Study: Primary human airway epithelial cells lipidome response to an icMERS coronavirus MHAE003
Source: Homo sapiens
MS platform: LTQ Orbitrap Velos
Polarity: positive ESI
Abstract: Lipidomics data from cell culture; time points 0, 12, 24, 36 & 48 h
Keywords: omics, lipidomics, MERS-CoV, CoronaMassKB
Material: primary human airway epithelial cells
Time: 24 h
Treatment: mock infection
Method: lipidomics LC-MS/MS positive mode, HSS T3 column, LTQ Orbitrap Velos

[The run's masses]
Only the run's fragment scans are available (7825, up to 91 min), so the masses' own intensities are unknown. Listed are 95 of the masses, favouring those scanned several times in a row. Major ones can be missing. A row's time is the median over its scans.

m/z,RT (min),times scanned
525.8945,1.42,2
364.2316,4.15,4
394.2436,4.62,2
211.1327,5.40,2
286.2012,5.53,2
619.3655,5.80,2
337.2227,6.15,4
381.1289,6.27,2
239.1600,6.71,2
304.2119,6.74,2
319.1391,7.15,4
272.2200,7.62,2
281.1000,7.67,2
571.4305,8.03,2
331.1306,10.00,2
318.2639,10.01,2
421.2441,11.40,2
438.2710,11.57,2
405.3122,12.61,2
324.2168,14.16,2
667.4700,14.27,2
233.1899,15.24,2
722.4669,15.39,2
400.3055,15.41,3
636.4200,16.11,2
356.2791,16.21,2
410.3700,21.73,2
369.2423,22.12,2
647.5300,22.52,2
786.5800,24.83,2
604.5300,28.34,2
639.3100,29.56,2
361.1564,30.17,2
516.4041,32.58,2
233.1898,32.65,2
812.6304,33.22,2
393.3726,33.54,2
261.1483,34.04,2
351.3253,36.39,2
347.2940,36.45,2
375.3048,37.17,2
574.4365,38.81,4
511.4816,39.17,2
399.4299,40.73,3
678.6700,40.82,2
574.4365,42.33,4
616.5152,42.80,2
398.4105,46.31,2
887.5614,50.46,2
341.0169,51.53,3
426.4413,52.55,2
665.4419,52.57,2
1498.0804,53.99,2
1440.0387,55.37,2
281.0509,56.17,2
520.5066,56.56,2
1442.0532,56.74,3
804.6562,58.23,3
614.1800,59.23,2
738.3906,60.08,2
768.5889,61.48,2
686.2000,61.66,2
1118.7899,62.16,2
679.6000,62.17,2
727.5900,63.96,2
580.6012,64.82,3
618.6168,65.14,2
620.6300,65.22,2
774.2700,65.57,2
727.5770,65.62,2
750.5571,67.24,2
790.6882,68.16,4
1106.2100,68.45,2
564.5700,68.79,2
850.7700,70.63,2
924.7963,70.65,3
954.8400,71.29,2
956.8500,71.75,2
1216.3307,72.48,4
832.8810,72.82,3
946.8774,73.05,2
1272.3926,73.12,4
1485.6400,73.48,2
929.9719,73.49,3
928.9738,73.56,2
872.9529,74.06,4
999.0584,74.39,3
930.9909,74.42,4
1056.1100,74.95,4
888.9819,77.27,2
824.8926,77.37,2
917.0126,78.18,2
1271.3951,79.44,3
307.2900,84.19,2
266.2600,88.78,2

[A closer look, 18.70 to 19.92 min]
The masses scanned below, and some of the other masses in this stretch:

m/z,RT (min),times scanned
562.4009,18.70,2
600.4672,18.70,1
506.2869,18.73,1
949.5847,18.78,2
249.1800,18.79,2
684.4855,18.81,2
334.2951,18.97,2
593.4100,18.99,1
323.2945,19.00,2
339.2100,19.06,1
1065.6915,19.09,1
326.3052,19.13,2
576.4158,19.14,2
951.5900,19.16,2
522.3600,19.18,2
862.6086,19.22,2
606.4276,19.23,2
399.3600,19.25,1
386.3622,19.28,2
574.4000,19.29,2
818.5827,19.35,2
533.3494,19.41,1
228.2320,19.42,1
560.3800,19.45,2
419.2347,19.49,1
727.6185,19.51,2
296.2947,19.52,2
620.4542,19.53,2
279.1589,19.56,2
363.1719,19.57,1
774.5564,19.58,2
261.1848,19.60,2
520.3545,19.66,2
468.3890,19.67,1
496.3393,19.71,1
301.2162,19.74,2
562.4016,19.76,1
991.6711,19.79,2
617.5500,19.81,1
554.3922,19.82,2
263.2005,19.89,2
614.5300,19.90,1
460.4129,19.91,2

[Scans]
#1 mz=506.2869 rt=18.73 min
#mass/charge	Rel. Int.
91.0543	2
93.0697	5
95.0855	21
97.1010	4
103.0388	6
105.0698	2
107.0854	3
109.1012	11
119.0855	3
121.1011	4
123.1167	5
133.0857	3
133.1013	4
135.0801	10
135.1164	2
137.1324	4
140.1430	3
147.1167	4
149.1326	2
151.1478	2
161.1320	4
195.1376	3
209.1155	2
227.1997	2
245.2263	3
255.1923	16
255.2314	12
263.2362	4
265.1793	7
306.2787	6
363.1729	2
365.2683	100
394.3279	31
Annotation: Composition C24H45NO8P+; not identified further. Confidence 0.98.

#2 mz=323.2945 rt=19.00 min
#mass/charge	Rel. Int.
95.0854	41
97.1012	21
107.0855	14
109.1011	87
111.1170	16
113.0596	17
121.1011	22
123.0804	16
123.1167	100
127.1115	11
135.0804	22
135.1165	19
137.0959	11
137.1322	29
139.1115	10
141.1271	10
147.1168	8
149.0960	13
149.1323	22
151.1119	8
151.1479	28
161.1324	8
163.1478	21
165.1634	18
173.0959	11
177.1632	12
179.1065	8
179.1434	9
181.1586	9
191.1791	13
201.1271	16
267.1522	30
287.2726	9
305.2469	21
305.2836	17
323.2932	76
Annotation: Composition C21H39O2+; not identified further. Confidence 0.99.

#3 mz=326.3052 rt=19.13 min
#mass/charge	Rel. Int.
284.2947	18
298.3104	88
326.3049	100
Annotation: Composition C20H40NO2+; not identified further. Confidence 1.00.

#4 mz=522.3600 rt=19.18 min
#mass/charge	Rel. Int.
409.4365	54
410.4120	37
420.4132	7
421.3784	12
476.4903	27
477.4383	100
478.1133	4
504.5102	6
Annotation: Best ion formula, uncertain: C30H51NO4P+. The selected precursor is its M+2 isotope peak.

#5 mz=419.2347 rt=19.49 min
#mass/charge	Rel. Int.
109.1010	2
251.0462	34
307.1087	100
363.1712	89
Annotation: Ion C24H36O4P+, likely [M+H]+ of C24H35O4P; structure open. Confidence 0.96. Likely class: Organic phosphoric acids and derivatives.

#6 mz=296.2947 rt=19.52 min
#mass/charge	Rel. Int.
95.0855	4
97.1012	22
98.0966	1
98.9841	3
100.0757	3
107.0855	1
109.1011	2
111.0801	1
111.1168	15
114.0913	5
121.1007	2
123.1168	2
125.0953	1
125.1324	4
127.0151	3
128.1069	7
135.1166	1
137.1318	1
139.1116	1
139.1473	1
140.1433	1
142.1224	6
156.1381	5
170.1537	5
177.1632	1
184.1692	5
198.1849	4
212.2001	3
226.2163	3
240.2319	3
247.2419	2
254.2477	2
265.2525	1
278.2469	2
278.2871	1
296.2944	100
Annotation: Losses from the precursor: C4H8 to 240.2319. Ion C19H38NO+, likely [M+H]+ of C19H37NO; structure open. Confidence 0.95.

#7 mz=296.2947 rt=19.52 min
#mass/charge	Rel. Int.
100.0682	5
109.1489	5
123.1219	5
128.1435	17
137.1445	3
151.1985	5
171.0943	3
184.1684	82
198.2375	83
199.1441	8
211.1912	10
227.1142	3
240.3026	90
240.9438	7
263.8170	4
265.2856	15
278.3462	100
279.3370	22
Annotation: Composition C19H38NO+; not identified further. A better scan would help confirm this. Some main peaks are unassigned, so the spectrum may be mixed.

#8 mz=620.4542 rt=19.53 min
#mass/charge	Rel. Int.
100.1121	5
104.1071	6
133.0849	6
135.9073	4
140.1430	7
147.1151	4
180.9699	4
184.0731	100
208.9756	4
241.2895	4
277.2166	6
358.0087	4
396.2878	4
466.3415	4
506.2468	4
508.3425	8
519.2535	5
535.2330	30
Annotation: By mass alone: 140.1430 C9H18N+, 104.1071 C5H14NO+. No confident formula. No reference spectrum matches.

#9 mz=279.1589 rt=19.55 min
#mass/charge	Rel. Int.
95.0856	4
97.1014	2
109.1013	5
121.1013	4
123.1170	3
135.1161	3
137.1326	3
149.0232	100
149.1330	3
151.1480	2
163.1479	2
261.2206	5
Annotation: Ion C16H23O4+, likely [M+H]+ of C16H22O4; structure open. Confidence 0.95. Likely class: Benzene and substituted derivatives.

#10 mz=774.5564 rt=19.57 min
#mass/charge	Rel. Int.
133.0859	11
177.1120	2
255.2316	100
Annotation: Assigned product ions: 255.2316 C16H31O2+, 133.0859 C6H13O3+. [M+NH4]+ of C38H76O14; a weak lead is CCCCCCCCCCCCCC(=O)OCCOCCOCCOCCOCCOCCOCCOCCOCCOCCOCCOCCO or something close to it. Confidence 0.51.

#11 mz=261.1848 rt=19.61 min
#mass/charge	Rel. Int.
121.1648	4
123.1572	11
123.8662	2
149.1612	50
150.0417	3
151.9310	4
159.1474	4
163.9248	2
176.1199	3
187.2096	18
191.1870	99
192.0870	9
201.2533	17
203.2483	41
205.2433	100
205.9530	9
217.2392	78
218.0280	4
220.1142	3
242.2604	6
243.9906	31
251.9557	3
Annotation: Composition C17H25O2+; not identified further. A better scan would help confirm this. Some main peaks are unassigned, so the spectrum may be mixed.

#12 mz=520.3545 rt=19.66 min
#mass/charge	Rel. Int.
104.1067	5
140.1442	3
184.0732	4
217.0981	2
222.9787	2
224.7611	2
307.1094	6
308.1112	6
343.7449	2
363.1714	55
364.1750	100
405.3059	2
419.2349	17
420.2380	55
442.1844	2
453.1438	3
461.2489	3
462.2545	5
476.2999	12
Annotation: Best ion formula, uncertain: C30H51NO4P+. A better scan would help confirm this. Some main peaks are unassigned, so the spectrum may be mixed.

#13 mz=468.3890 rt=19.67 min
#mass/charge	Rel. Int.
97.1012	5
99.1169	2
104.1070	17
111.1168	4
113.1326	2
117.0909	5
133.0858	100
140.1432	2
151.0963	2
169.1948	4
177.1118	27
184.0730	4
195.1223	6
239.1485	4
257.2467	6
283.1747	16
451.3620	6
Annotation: Ion C24H54NO7+, likely [M+NH4]+ of C24H50O7; structure open. Confidence 1.00. Likely class: Organooxygen compounds.
Chance of each structure for C24H50O7 [M+NH4]+: Hexaethylene glycol monododecyl ether, CCCCCCCCCCCCOCCOCCOCCOCCOCCOCCO: 0.55; none of these: 0.45

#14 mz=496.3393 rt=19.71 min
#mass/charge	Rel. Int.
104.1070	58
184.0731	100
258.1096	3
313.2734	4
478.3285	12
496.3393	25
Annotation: [M+H]+ of LPC 16:0, C24H50NO7P (rule-based lipid annotation).

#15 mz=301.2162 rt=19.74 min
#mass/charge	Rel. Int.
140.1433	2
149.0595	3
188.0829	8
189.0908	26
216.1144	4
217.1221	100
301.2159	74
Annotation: Fragments: 217.1221 C14H17O2+, 189.0908 C12H13O2+. Composition C20H29O2+; not identified further. Confidence 1.00.

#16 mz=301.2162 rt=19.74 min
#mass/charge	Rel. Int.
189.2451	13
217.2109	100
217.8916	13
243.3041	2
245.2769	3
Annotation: Composition C20H29O2+; not identified further. A better scan would help confirm this. Some main peaks are unassigned, so the spectrum may be mixed.

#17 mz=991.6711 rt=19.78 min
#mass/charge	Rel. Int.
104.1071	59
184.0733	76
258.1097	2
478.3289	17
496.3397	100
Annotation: Appears at about the same time as scan 14, and the two masses fit one molecule, C24H50NO7P, as [M+H]+ there and [2M+H]+ here. So this ion is probably C48H101N2O14P2+.

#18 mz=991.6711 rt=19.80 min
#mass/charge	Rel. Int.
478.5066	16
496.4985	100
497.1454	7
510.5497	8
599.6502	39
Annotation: Comes out with scan 14, and together they fit one molecule, C24H50NO7P, as [M+H]+ there and [2M+H]+ here. That would make the ion C48H101N2O14P2+.

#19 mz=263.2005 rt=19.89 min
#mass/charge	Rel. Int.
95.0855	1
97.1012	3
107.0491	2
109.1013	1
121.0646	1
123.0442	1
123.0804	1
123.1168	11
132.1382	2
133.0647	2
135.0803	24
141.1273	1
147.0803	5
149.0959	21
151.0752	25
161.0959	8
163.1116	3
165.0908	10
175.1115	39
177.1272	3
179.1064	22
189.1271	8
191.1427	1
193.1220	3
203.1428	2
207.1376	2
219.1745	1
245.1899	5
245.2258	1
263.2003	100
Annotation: Composition C17H27O2+; not identified further. Confidence 0.99.

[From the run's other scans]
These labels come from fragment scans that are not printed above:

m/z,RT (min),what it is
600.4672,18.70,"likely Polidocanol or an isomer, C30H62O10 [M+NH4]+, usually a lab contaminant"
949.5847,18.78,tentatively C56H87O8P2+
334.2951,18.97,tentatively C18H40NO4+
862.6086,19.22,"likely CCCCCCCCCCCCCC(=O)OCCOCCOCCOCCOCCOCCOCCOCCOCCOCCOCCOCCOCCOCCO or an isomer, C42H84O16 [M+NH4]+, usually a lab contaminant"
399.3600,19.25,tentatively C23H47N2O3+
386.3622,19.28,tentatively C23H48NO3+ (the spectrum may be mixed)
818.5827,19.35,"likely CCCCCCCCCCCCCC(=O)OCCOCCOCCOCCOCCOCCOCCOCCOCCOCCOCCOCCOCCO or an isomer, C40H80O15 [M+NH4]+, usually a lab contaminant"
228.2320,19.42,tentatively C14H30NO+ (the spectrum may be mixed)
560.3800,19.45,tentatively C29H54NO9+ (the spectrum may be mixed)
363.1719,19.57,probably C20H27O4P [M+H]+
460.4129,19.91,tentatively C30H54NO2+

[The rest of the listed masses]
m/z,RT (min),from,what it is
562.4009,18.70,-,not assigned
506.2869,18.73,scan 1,C24H45NO8P+
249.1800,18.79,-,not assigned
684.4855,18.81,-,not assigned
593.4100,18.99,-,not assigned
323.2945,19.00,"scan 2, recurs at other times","C21H39O2+ (perhaps background, or a peak's tail)"
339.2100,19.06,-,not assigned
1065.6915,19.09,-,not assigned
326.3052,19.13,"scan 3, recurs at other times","C20H40NO2+ (perhaps background, or a peak's tail)"
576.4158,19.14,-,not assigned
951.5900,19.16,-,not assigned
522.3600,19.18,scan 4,perhaps an isotope peak of C30H51NO4P+
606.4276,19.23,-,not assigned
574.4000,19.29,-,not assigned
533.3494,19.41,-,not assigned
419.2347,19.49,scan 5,probably C24H35O4P [M+H]+
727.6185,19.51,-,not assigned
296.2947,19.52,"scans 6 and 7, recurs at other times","probably C19H37NO [M+H]+ (perhaps background, or a peak's tail)"
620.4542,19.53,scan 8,not assigned
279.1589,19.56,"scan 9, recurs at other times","probably C16H22O4 [M+H]+ (perhaps background, or a peak's tail)"
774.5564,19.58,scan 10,"tentatively CCCCCCCCCCCCCC(=O)OCCOCCOCCOCCOCCOCCOCCOCCOCCOCCOCCOCCO or an isomer, C38H76O14 [M+NH4]+, usually a lab contaminant"
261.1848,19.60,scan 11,probably C17H25O2+ (the spectrum may be mixed)
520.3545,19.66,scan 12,tentatively C30H51NO4P+ (the spectrum may be mixed)
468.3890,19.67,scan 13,probably C24H50O7 [M+NH4]+
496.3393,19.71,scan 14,"LPC 16:0, C24H50NO7P [M+H]+"
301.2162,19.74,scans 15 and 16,C20H29O2+
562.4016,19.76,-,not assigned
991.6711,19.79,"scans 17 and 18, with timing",probably [2M+H]+ of the molecule that gives 496.3393 (LPC 16:0)
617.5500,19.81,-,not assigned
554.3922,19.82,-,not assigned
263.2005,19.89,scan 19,C17H27O2+
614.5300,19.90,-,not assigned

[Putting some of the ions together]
- At 19.71 min, 2 masses probably come from one molecule, LPC 16:0 (C24H50NO7P): 496.3393 [M+H]+ and 991.6711 [2M+H]+.